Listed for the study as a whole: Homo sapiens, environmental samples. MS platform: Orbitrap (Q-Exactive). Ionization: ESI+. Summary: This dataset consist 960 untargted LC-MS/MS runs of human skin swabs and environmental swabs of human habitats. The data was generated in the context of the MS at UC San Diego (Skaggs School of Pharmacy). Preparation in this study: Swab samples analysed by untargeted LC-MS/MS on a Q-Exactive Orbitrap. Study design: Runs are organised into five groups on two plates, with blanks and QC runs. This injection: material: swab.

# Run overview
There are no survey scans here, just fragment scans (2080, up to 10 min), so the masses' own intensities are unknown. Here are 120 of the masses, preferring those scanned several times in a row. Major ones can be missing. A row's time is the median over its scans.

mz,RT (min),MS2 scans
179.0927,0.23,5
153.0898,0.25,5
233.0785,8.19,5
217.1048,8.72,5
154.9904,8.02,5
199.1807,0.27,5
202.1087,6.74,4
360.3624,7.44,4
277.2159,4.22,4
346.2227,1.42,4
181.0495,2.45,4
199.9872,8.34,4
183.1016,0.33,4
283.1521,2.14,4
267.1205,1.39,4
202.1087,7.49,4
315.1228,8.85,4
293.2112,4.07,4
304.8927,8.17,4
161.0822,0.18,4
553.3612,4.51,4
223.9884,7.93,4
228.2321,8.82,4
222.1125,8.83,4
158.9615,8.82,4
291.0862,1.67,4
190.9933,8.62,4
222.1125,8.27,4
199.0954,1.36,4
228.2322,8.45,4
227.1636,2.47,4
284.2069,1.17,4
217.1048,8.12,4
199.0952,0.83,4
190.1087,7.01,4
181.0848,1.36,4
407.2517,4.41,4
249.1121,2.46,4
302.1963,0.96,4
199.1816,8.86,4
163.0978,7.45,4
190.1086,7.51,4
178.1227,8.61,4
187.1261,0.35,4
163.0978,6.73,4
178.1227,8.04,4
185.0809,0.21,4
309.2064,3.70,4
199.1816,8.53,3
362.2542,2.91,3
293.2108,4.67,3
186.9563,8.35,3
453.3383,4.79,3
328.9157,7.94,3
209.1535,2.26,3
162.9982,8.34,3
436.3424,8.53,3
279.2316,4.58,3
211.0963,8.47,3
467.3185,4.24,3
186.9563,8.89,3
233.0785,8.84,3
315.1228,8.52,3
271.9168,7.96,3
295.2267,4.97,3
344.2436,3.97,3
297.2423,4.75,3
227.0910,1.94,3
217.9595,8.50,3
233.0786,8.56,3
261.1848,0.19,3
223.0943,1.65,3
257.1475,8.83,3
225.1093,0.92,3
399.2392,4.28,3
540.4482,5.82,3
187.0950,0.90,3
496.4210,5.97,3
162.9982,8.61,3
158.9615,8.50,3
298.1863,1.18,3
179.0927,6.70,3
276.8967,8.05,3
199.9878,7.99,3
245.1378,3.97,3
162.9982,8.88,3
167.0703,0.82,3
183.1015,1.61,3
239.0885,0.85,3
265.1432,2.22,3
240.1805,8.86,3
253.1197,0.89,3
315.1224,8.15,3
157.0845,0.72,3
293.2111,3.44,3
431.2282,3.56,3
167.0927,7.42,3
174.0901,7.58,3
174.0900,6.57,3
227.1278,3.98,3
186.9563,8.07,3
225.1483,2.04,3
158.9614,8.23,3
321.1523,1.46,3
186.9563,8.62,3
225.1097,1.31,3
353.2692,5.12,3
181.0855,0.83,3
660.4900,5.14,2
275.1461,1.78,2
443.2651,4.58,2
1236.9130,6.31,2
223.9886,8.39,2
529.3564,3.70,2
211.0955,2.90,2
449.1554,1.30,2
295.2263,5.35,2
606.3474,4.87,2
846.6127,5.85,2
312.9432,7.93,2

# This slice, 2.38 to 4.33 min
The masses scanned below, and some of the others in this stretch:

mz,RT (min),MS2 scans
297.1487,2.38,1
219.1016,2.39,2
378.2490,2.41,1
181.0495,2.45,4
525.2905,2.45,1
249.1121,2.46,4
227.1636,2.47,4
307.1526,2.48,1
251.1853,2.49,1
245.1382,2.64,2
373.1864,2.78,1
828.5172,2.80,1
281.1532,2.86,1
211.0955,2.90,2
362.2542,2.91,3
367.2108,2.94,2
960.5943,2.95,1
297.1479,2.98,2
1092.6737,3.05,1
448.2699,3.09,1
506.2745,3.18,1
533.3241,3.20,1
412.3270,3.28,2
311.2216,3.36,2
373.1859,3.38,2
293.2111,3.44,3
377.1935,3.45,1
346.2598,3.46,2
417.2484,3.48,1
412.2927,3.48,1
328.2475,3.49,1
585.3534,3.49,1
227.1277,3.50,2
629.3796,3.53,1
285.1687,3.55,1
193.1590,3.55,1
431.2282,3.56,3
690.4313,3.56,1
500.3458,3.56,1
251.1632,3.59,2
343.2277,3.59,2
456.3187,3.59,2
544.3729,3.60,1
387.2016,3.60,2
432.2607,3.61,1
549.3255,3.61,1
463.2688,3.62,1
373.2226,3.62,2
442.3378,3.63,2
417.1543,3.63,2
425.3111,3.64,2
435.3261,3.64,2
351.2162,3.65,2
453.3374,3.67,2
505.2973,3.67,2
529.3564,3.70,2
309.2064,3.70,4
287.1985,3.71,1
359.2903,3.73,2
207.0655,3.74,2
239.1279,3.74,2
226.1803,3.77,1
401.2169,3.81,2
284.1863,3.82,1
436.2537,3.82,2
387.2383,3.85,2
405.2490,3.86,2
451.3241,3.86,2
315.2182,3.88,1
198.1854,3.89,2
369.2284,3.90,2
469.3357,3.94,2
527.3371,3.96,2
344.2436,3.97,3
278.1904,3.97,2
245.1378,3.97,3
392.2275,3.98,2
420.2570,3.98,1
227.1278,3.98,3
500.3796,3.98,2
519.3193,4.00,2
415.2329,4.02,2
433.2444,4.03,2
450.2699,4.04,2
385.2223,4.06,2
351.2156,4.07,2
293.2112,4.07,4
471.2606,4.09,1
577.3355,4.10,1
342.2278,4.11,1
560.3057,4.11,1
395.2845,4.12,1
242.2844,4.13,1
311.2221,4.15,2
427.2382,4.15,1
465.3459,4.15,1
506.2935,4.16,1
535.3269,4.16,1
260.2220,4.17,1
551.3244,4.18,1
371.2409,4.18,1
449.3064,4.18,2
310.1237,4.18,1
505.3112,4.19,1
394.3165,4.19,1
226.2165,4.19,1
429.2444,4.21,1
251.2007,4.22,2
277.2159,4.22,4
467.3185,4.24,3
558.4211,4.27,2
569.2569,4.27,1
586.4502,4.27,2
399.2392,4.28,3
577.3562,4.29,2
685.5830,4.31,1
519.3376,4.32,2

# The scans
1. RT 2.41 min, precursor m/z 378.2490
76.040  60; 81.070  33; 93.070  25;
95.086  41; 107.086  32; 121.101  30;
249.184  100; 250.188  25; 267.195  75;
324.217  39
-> Likely formula C18H35NO7 ([M+H]+, ion C18H36NO7+). Confidence 0.85. Class: Carboxylic acids and derivatives.
Peak formulas, by exact mass:
  m/z 324.217 C18H30NO4+ (3 H2O lost)
  m/z 267.195 C16H27O3+
  m/z 249.184 C16H25O2+
  m/z 121.101 C9H13+
  m/z 107.086 C8H11+
  m/z 95.086 C7H11+
  m/z 93.070 C7H9+
  m/z 81.070 C6H9+
  m/z 76.040 C2H6NO2+

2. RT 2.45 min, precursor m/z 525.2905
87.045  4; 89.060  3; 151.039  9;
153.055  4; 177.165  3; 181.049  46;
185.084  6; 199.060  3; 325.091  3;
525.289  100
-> Tentatively undecaethylene glycol, OCCOCCOCCOCCOCCOCCOCCOCCOCCOCCOCCO (C22H46O12, [M+Na]+). Another ion of the same compound would help confirm this. Confidence 0.66.
Peak formulas, by exact mass:
  m/z 525.289 C22H46NaO12+ (precursor)
  m/z 199.060 C9H11O5+
  m/z 181.049 C9H9O4+
  m/z 177.165 C13H21+
  m/z 153.055 C8H9O3+
  m/z 151.039 C8H7O3+
  m/z 89.060 C4H9O2+

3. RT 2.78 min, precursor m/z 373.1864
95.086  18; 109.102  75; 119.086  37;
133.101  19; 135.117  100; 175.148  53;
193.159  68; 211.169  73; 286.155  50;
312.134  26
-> By mass alone: 135.117 C10H15+, 119.086 C9H11+, 109.102 C8H13+, 95.086 C7H11+. Ranked ion formulas (unconfirmed): C19H25N4O4+, score 0.41.

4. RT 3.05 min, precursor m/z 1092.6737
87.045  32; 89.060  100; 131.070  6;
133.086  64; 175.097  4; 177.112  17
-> Likely OCCOCCOCCOCCOCCOCCOCCOCCOCCOCCOCCOCCOCCOCCOCCOCCOCCOCCOCCOCCOCCOCCOCCOCCO (C48H98O25, [M+NH4]+). Confidence 0.71.
Possible structures for C48H98O25 [M+NH4]+ (probability):
  OCCOCCOCCOCCOCCOCCOCCOCCOCCOCCOCCOCCOCCOCCOCCOCCOCCOCCOCCOCCOCCOCCOCCOCCO 0.71
  not listed 0.29
Peak formulas, by exact mass:
  m/z 177.112 C8H17O4+ (*CCOCCOCCOCCO)
  m/z 175.097 C8H15O4+
  m/z 131.070 C6H11O3+
  m/z 89.060 C4H9O2+ (*CCOCCO)
  m/z 87.045 C4H7O2+

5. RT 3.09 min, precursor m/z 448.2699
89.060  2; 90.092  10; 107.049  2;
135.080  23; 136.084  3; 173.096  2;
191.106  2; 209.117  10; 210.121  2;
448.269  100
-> Best ion formula, uncertain: C25H38NO6+. Confidence 0.85. Class: Benzene and substituted derivatives.
Possible structures for C25H38NO6 [M]+ (probability):
  CC(C)(c1ccc(OCC(O)CO)cc1)c1ccc(OCC(O)C[N+](C)(C)CCO)cc1 (in silico) 0.17
  not listed 0.83
Peak formulas, by exact mass:
  m/z 448.269 C25H38NO6+ (precursor)
  m/z 209.117 C12H17O3+
  m/z 191.106 C12H15O2+
  m/z 173.096 C12H13O+
  m/z 135.080 C9H11O+
  m/z 107.049 C7H7O+
  m/z 90.092 C4H12NO+

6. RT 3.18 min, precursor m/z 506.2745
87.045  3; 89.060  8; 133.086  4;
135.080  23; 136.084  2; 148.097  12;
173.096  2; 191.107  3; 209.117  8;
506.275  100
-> Best ion formula, uncertain: C27H40NO8+. Confidence 0.65.
Peak formulas, by exact mass:
  m/z 506.275 C27H40NO8+ (precursor)
  m/z 209.117 C12H17O3+
  m/z 191.107 C12H15O2+
  m/z 173.096 C12H13O+
  m/z 148.097 C6H14NO3+
  m/z 135.080 C9H11O+
  m/z 87.045 C4H7O2+

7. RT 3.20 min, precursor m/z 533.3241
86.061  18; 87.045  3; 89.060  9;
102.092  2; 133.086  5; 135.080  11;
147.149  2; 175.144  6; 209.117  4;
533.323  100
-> By mass alone: 147.149 C7H19N2O+, 135.080 C9H11O+, 102.092 C5H12NO+, 89.060 C4H9O2+, 87.045 C4H7O2+, 86.061 C4H8NO+. Possible markers: 89.060 (polyethylene glycol unit).

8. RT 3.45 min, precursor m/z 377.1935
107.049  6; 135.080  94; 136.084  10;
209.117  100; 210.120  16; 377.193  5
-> Tentatively Bisphenol A bis(2,3-dihydroxypropyl) ether, CC(C)(c1ccc(OCC(O)CO)cc1)c1ccc(OCC(O)CO)cc1 (C21H28O6, [M+H]+). Confidence 0.53. Class: Benzene and substituted derivatives.
Possible structures for C21H28O6 [M+H]+ (probability):
  Bisphenol A bis(2,3-dihydroxypropyl) ether, CC(C)(c1ccc(OCC(O)CO)cc1)c1ccc(OCC(O)CO)cc1 0.53
  CC(C)(c1ccccc1OCC(O)CO)c1ccccc1OCC(O)CO 0.04
  not listed 0.43
Peak formulas, by exact mass:
  m/z 377.193 C21H29O6+ (precursor)
  m/z 209.117 C12H17O3+
  m/z 135.080 C9H11O+
  m/z 107.049 C7H7O+

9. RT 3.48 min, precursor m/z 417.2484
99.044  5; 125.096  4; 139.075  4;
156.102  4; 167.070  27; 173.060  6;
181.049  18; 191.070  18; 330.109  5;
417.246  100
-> By mass alone: 156.102 C8H14NO2+, 125.096 C8H13O+, 99.044 C5H7O2+.

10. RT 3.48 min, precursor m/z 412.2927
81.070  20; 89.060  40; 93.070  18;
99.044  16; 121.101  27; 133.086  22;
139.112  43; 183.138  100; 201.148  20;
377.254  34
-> Likely formula C19H38O8 ([M+NH4]+, ion C19H42NO8+). Confidence 0.77.
Peak formulas, by exact mass:
  m/z 377.254 C19H37O7+ (H2O + NH3 lost)
  m/z 201.148 C11H21O3+
  m/z 183.138 C11H19O2+
  m/z 139.112 C9H15O+
  m/z 121.101 C9H13+
  m/z 99.044 C5H7O2+
  m/z 93.070 C7H9+
  m/z 89.060 C4H9O2+
  m/z 81.070 C6H9+

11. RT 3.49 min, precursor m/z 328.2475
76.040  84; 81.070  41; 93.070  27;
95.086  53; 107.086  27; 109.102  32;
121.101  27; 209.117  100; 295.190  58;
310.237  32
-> Best ion formula, uncertain: C18H34NO4+. Confidence 0.80. Class: Carboxylic acids and derivatives.
Peak formulas, by exact mass:
  m/z 310.237 C18H32NO3+ (H2O lost)
  m/z 121.101 C9H13+
  m/z 109.102 C8H13+
  m/z 107.086 C8H11+
  m/z 95.086 C7H11+
  m/z 93.070 C7H9+
  m/z 81.070 C6H9+
  m/z 76.040 C2H6NO2+

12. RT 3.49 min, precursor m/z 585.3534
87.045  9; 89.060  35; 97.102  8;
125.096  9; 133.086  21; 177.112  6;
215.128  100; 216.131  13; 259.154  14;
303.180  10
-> By mass alone: 125.096 C8H13O+, 97.102 C7H13+, 89.060 C4H9O2+, 87.045 C4H7O2+. Possible markers: 89.060 (polyethylene glycol unit). Ranked ion formulas (unconfirmed): C33H49N2O7+, score 0.45.

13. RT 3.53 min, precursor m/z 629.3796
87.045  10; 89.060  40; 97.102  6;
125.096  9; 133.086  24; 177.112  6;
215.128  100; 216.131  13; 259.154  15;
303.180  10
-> By mass alone: 125.096 C8H13O+, 97.102 C7H13+, 89.060 C4H9O2+, 87.045 C4H7O2+. Possible markers: 89.060 (polyethylene glycol unit).

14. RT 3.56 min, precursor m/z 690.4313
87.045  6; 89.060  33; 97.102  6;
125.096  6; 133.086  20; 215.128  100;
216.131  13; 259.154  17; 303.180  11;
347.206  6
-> By mass alone: 125.096 C8H13O+, 97.102 C7H13+, 89.060 C4H9O2+, 87.045 C4H7O2+. Possible markers: 89.060 (polyethylene glycol unit). Ranked ion formulas (unconfirmed): C37H60N3O9+, score 0.08.

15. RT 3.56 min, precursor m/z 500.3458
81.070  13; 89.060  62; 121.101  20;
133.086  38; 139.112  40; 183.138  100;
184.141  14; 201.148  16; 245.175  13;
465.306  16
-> By mass alone: 139.112 C9H15O+, 121.101 C9H13+, 89.060 C4H9O2+, 81.070 C6H9+. Possible markers: 89.060 (polyethylene glycol unit).

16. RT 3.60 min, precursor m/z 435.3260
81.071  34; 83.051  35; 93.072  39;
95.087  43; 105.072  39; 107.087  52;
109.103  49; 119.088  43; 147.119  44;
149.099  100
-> Composition C30H43O2+; not identified further. Another ion of the same compound would help confirm this. Some main peaks are unassigned, so the spectrum may be mixed.

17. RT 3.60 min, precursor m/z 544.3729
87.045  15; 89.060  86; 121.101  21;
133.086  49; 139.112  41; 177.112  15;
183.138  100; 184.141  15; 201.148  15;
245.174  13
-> By mass alone: 139.112 C9H15O+, 121.101 C9H13+, 89.060 C4H9O2+, 87.045 C4H7O2+. Possible markers: 89.060 (polyethylene glycol unit). Ranked ion formulas (unconfirmed): C27H56NNaO6P+, score 0.11.

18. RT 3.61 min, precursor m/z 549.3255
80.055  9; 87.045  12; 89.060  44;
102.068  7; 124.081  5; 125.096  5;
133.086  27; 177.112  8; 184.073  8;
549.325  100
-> Likely formula C25H50O11 ([M+Na]+, ion C25H50NaO11+). Another ion of the same compound would help confirm this. Confidence 0.76.
Peak formulas, by exact mass:
  m/z 549.325 C25H50NaO11+ (precursor)
  m/z 177.112 C8H17O4+
  m/z 125.096 C8H13O+
  m/z 89.060 C4H9O2+
  m/z 87.045 C4H7O2+

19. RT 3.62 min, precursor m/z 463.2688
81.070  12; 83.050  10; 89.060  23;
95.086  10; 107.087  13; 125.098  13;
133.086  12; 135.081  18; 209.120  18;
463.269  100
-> Best ion formula, uncertain: C26H39O7+. May be an in-source fragment. Confidence 0.88.
Peak formulas, by exact mass:
  m/z 463.269 C26H39O7+ (precursor)
  m/z 135.081 C9H11O+
  m/z 95.086 C7H11+
  m/z 83.050 C5H7O+
  m/z 81.070 C6H9+

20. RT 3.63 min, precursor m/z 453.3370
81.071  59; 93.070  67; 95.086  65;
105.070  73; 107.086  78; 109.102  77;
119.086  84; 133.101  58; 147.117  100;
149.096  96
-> Likely formula C30H44O3 ([M+H]+, ion C30H45O3+). Confidence 0.84. Class: Prenol lipids.
Peak formulas, by exact mass:
  m/z 149.096 C10H13O+
  m/z 147.117 C11H15+
  m/z 119.086 C9H11+
  m/z 109.102 C8H13+
  m/z 107.086 C8H11+
  m/z 105.070 C8H9+
  m/z 95.086 C7H11+
  m/z 93.070 C7H9+
  m/z 81.071 C6H9+

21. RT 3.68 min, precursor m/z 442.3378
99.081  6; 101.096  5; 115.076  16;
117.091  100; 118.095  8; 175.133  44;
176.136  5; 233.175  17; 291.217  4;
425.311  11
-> Likely PPG (7), CC(O)COC(C)COC(C)COC(C)COC(C)COC(C)COC(C)CO or a close isomer (C21H44O8, [M+NH4]+). Confidence 0.79. Class: Organooxygen compounds.
Possible structures for C21H44O8 [M+NH4]+ (probability):
  PPG (7), CC(O)COC(C)COC(C)COC(C)COC(C)COC(C)COC(C)CO 0.43
  OCCCOCCCOCCCOCCCOCCCOCCCOCCCO 0.10
  CC(O)COCC(C)OCC(C)OCC(C)OCC(C)OCC(C)OCC(C)O 0.07
  not listed 0.40
Peak formulas, by exact mass:
  m/z 425.311 C21H45O8+ (NH3 lost)
  m/z 233.175 C12H25O4+
  m/z 175.133 C9H19O3+
  m/z 117.091 C6H13O2+
  m/z 115.076 C6H11O2+
  m/z 101.096 C6H13O+
  m/z 99.081 C6H11O+

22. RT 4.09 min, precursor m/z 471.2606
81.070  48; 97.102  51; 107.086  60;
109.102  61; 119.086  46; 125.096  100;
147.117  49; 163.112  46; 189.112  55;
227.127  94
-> By mass alone: 147.117 C11H15+, 125.096 C8H13O+, 119.086 C9H11+, 109.102 C8H13+, 107.086 C8H11+, 97.102 C7H13+, 81.070 C6H9+. Ranked ion formulas (unconfirmed): C24H39O9+, score 0.21; C25H35N4O5+, score 0.09.

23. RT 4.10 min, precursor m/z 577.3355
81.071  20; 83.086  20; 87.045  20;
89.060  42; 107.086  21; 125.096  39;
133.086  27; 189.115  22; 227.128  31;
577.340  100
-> By mass alone: 125.096 C8H13O+, 107.086 C8H11+, 89.060 C4H9O2+, 87.045 C4H7O2+, 83.086 C6H11+. Possible markers: 89.060 (polyethylene glycol unit).

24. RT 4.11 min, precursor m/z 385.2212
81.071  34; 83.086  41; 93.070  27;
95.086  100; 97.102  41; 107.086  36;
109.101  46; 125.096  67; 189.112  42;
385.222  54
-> By mass alone: 125.096 C8H13O+, 109.101 C8H13+, 107.086 C8H11+, 97.102 C7H13+, 95.086 C7H11+, 93.070 C7H9+, 83.086 C6H11+, 81.071 C6H9+. Ranked ion formulas (unconfirmed): C20H33O7+, score 0.42.

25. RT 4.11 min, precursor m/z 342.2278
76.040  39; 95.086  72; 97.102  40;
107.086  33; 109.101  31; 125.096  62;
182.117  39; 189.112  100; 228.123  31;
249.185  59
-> A weak lead: FA 16:2;O2 amide of glycine, C18H31NO5, [M+H]+. Confidence 0.54.
Peak formulas, by exact mass:
  m/z 249.185 C16H25O2+ (C2H7NO3 lost)
  m/z 228.123 C11H18NO4+
  m/z 189.112 C9H17O4+
  m/z 182.117 C10H16NO2+
  m/z 125.096 C8H13O+
  m/z 109.101 C8H13+
  m/z 107.086 C8H11+
  m/z 97.102 C7H13+
  m/z 95.086 C7H11+
  m/z 76.040 C2H6NO2+

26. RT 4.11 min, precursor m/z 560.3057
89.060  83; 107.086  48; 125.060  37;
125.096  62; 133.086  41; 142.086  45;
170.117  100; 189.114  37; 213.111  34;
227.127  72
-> Best ion formula, uncertain: C27H46NO11+. The call may need more than this one scan. Confidence 0.63.
Peak formulas, by exact mass:
  m/z 227.127 C12H19O4+
  m/z 170.117 C9H16NO2+
  m/z 125.096 C8H13O+
  m/z 125.060 C7H9O2+
  m/z 107.086 C8H11+
  m/z 89.060 C4H9O2+

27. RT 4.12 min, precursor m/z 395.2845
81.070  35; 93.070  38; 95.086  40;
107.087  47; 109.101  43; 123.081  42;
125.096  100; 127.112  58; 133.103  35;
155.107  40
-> By mass alone: 127.112 C8H15O+, 125.096 C8H13O+, 123.081 C8H11O+, 109.101 C8H13+, 95.086 C7H11+, 93.070 C7H9+, 81.070 C6H9+.

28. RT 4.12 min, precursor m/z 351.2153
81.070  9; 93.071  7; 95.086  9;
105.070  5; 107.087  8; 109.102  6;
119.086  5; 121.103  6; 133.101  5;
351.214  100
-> Best ion formula, uncertain: C18H32NaO5+. Confidence 0.58.
Peak formulas, by exact mass:
  m/z 351.214 C18H32NaO5+ (precursor)
  m/z 119.086 C9H11+
  m/z 109.102 C8H13+
  m/z 105.070 C8H9+
  m/z 95.086 C7H11+
  m/z 81.070 C6H9+

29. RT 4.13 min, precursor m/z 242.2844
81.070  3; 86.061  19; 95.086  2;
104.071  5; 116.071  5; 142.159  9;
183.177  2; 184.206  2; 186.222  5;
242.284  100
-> Composition C16H36N+; not identified further.

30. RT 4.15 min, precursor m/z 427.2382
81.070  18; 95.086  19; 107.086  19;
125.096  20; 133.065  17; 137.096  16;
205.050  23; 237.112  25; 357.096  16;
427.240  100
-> By mass alone: 137.096 C9H13O+, 125.096 C8H13O+, 107.086 C8H11+, 95.086 C7H11+, 81.070 C6H9+. Ranked ion formulas (unconfirmed): C19H41O6P2+, score 0.17.

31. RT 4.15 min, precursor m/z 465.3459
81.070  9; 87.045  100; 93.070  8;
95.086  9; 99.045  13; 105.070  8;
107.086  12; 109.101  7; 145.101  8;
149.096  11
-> By mass alone: 149.096 C10H13O+, 145.101 C11H13+, 109.101 C8H13+, 107.086 C8H11+, 105.070 C8H9+, 99.045 C5H7O2+, 95.086 C7H11+, 93.070 C7H9+, 87.045 C4H7O2+, 81.070 C6H9+. Ranked ion formulas (unconfirmed): C23H50N2O5P+, score 0.17.

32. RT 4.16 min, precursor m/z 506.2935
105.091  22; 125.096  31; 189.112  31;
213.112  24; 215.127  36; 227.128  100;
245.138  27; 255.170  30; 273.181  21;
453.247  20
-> Best ion formula, uncertain: C28H44NO5S+. Confidence 0.57.
Peak formulas, by exact mass:
  m/z 453.247 C28H37O3S+ (2 H2O + NH3 lost)
  m/z 245.138 C12H21O5+
  m/z 227.128 C12H19O4+
  m/z 215.127 C11H19O4+
  m/z 213.112 C11H17O4+
  m/z 189.112 C9H17O4+
  m/z 125.096 C8H13O+
  m/z 105.091 C5H13O2+

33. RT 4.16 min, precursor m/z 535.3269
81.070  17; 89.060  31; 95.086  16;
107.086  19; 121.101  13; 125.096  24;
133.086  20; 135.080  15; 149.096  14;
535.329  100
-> By mass alone: 149.096 C10H13O+, 135.080 C9H11O+, 125.096 C8H13O+, 121.101 C9H13+, 107.086 C8H11+, 95.086 C7H11+, 89.060 C4H9O2+, 81.070 C6H9+. Possible markers: 89.060 (polyethylene glycol unit).

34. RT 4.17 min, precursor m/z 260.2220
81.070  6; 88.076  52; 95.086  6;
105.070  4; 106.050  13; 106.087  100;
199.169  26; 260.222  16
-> Likely N,N-bis(2-hydroxyethyl)decanamide, CCCCCCCCCC(=O)N(CCO)CCO (C14H29NO3, [M+H]+). Confidence 0.72. Class: Fatty Acyls.
Possible structures for C14H29NO3 [M+H]+ (probability):
  N,N-bis(2-hydroxyethyl)decanamide, CCCCCCCCCC(=O)N(CCO)CCO 0.72
  not listed 0.28
Peak formulas, by exact mass:
  m/z 260.222 C14H30NO3+ (precursor)
  m/z 199.169 C12H23O2+ (C2H7NO lost)
  m/z 106.087 C4H12NO2+ (*N(CCO)CCO)
  m/z 106.050 C3H8NO3+
  m/z 105.070 C8H9+
  m/z 95.086 C7H11+
  m/z 88.076 C4H10NO+
  m/z 81.070 C6H9+

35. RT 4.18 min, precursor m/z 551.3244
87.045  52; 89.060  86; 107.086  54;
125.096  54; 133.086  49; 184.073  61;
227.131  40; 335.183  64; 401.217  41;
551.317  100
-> By mass alone: 125.096 C8H13O+, 107.086 C8H11+, 89.060 C4H9O2+, 87.045 C4H7O2+. Possible markers: 89.060 (polyethylene glycol unit).

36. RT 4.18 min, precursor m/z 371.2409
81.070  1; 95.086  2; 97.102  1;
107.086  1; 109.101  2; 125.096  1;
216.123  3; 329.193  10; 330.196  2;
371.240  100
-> Likely formula C18H36O6 ([M+Na]+, ion C18H36NaO6+). This scan alone may not settle the call. Confidence 0.86.
Peak formulas, by exact mass:
  m/z 371.240 C18H36NaO6+ (precursor)
  m/z 329.193 C15H30NaO6+ (C3H6 lost)
  m/z 125.096 C8H13O+
  m/z 109.101 C8H13+
  m/z 107.086 C8H11+
  m/z 97.102 C7H13+
  m/z 95.086 C7H11+
  m/z 81.070 C6H9+

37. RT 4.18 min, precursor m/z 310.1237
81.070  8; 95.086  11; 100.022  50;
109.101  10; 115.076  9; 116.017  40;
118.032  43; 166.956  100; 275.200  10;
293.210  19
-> By mass alone: 115.076 C6H11O2+, 109.101 C8H13+, 95.086 C7H11+, 81.070 C6H9+.

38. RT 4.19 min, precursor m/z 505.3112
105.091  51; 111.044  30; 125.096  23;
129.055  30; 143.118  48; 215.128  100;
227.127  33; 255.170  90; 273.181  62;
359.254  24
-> Likely formula C24H44N2O9 ([M+H]+, ion C24H45N2O9+). Confidence 0.82.
Peak formulas, by exact mass:
  m/z 359.254 C18H35N2O5+
  m/z 273.181 C13H25N2O4+
  m/z 255.170 C13H23N2O3+
  m/z 227.127 C12H19O4+
  m/z 215.128 C11H19O4+
  m/z 143.118 C7H15N2O+
  m/z 129.055 C6H9O3+
  m/z 125.096 C8H13O+
  m/z 111.044 C6H7O2+
  m/z 105.091 C5H13O2+

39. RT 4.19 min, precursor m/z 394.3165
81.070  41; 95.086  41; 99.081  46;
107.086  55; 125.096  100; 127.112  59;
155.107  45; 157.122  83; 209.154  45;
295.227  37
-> Ranked ion formulas (unconfirmed): C20H44NO6+, score 0.77. Assuming C20H44NO6+: fragment formulas: 295.227 C18H31O3+, 209.154 C13H21O2+, 157.122 C9H17O2+, 155.107 C9H15O2+, 127.112 C8H15O+, 125.096 C8H13O+, 107.086 C8H11+, 99.081 C6H11O+, 95.086 C7H11+, 81.070 C6H9+.

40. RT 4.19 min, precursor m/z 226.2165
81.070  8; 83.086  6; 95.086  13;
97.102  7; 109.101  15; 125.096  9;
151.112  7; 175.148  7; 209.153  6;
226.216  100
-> Best ion formula, uncertain: C14H28NO+. This scan alone may not settle the call. Confidence 0.81.
Peak formulas, by exact mass:
  m/z 226.216 C14H28NO+ (precursor)
  m/z 125.096 C8H13O+
  m/z 109.101 C8H13+
  m/z 97.102 C7H13+
  m/z 95.086 C7H11+
  m/z 83.086 C6H11+
  m/z 81.070 C6H9+

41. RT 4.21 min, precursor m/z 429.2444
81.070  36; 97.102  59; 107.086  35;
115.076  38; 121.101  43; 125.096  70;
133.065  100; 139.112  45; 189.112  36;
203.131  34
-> Ranked ion formulas (unconfirmed): C17H37N2O10+, score 0.53. Top candidate: [M+H]+ of C17H36N2O10. Assuming C17H37N2O10+: assigned product ions: 189.112 C9H17O4+, 139.112 C9H15O+, 133.065 C9H9O+, 125.096 C8H13O+, 121.101 C9H13+, 115.076 C6H11O2+, 107.086 C8H11+, 97.102 C7H13+, 81.070 C6H9+.

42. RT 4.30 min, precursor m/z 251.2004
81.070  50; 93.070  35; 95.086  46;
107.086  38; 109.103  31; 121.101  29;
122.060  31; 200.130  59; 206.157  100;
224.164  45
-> Composition C16H27O2+; not identified further.

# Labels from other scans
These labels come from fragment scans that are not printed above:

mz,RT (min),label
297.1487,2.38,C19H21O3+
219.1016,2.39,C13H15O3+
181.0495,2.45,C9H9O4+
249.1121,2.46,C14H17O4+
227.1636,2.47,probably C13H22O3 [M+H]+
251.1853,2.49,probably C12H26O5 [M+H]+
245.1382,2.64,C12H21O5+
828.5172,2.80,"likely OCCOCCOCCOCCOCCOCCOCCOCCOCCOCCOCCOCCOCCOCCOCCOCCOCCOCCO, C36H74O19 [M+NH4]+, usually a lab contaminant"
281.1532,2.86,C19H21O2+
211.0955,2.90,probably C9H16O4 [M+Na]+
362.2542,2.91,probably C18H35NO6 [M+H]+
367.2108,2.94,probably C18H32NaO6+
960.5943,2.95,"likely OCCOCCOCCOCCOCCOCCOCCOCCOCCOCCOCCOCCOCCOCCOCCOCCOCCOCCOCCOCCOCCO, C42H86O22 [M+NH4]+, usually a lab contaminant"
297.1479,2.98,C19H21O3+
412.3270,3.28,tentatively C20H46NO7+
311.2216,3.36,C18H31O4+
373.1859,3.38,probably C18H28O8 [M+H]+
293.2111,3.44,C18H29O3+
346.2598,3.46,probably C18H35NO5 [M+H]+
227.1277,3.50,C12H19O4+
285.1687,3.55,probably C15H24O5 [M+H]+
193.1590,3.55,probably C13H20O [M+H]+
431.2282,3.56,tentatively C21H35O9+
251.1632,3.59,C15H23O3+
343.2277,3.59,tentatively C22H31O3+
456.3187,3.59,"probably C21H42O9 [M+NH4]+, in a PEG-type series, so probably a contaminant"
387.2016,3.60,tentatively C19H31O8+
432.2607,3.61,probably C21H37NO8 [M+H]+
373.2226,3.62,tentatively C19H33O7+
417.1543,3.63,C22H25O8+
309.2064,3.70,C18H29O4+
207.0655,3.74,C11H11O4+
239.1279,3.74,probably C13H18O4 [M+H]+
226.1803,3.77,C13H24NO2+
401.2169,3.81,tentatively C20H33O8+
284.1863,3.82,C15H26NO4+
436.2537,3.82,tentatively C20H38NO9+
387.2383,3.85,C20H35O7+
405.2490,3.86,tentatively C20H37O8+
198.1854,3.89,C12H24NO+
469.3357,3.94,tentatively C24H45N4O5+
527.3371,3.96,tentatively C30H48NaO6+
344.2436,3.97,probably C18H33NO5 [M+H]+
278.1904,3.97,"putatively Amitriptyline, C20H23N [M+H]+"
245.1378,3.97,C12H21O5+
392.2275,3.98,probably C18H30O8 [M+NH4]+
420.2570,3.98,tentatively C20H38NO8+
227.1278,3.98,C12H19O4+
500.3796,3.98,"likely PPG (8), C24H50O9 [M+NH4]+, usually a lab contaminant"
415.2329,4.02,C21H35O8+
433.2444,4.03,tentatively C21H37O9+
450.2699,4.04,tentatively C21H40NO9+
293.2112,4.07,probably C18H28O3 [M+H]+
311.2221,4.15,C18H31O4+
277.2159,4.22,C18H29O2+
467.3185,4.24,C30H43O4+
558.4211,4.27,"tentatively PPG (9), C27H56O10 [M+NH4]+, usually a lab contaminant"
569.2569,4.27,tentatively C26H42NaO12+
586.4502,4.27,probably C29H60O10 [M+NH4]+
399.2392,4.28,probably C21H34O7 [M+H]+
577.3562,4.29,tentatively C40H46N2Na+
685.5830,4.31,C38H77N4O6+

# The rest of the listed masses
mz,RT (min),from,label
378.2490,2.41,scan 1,probably C18H35NO7 [M+H]+
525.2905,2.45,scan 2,"tentatively undecaethylene glycol, C22H46O12 [M+Na]+, usually a lab contaminant"
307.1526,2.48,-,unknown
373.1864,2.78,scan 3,unknown
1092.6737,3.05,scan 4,"likely OCCOCCOCCOCCOCCOCCOCCOCCOCCOCCOCCOCCOCCOCCOCCOCCOCCOCCOCCOCCOCCOCCOCCOCCO, C48H98O25 [M+NH4]+, usually a lab contaminant"
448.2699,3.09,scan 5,tentatively C25H38NO6+
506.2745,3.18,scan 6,tentatively C27H40NO8+
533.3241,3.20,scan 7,unknown
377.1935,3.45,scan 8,"tentatively Bisphenol A bis(2,3-dihydroxypropyl) ether, C21H28O6 [M+H]+, usually a lab contaminant"
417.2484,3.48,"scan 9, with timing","probably [M+Na]+ of the molecule that gives 412.2927 (C19H38O8), in a PEG-type series, so probably a contaminant"
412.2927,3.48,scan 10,"probably C19H38O8 [M+NH4]+, in a PEG-type series, so probably a contaminant"
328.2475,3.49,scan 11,tentatively C18H34NO4+
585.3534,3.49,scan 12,unknown
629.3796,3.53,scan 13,unknown
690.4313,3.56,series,"likely a PEG-type polymer or detergent, one of a series with steps of C2H4O"
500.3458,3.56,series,"likely a PEG-type polymer or detergent, one of a series with steps of C2H4O"
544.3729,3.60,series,"likely a PEG-type polymer or detergent, one of a series with steps of C2H4O"
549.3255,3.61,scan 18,"probably C25H50O11 [M+Na]+, in a PEG-type series, so probably a contaminant"
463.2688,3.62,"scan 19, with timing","tentatively C26H39O7+, though it may just be [M+K]+ of the molecule that gives 442.3378 (likely PPG (7) or an isomer), usually a lab contaminant"
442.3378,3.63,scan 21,"likely PPG (7) or an isomer, C21H44O8 [M+NH4]+, usually a lab contaminant"
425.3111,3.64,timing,"probably [M+H]+ of the molecule that gives 442.3378 (likely PPG (7) or an isomer), usually a lab contaminant"
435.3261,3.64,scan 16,probably C30H43O2+ (the spectrum may be mixed)
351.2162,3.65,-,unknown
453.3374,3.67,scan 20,probably C30H44O3 [M+H]+
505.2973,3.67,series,"likely a PEG-type polymer or detergent, one of a series with steps of C2H4O"
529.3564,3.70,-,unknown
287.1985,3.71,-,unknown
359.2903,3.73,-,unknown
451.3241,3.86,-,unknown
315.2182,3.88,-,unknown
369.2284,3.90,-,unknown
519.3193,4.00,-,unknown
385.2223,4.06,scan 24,unknown
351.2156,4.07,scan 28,tentatively C18H32NaO5+
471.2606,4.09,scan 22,unknown
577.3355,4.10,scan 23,unknown
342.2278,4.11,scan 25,"tentatively FA 16:2;O2 amide of glycine, C18H31NO5 [M+H]+"
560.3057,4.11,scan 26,tentatively C27H46NO11+
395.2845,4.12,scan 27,unknown
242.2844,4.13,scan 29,probably C16H36N+
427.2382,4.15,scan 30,unknown
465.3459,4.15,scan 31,unknown
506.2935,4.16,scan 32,tentatively C28H44NO5S+
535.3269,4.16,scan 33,unknown
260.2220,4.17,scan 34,"likely N,N-bis(2-hydroxyethyl)decanamide, C14H29NO3 [M+H]+, usually a lab contaminant"
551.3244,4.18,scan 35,unknown
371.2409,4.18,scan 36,probably C18H36O6 [M+Na]+
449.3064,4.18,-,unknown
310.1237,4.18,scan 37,unknown
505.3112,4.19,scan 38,probably C24H44N2O9 [M+H]+
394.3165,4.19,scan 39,unknown
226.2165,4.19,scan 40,tentatively C14H28NO+
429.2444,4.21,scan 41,unknown
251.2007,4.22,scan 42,probably C16H27O2+
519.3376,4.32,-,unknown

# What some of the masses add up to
- At 3.48 min, 2 masses probably come from one molecule, C19H38O8, in a PEG-type series, so probably a contaminant: 412.2927 [M+NH4]+ and 417.2484 [M+Na]+.
- At 3.63 min, 2 masses probably come from one molecule, likely PPG (7) or an isomer (C21H44O8), usually a lab contaminant: 442.3378 [M+NH4]+ and 425.3111 [M+H]+.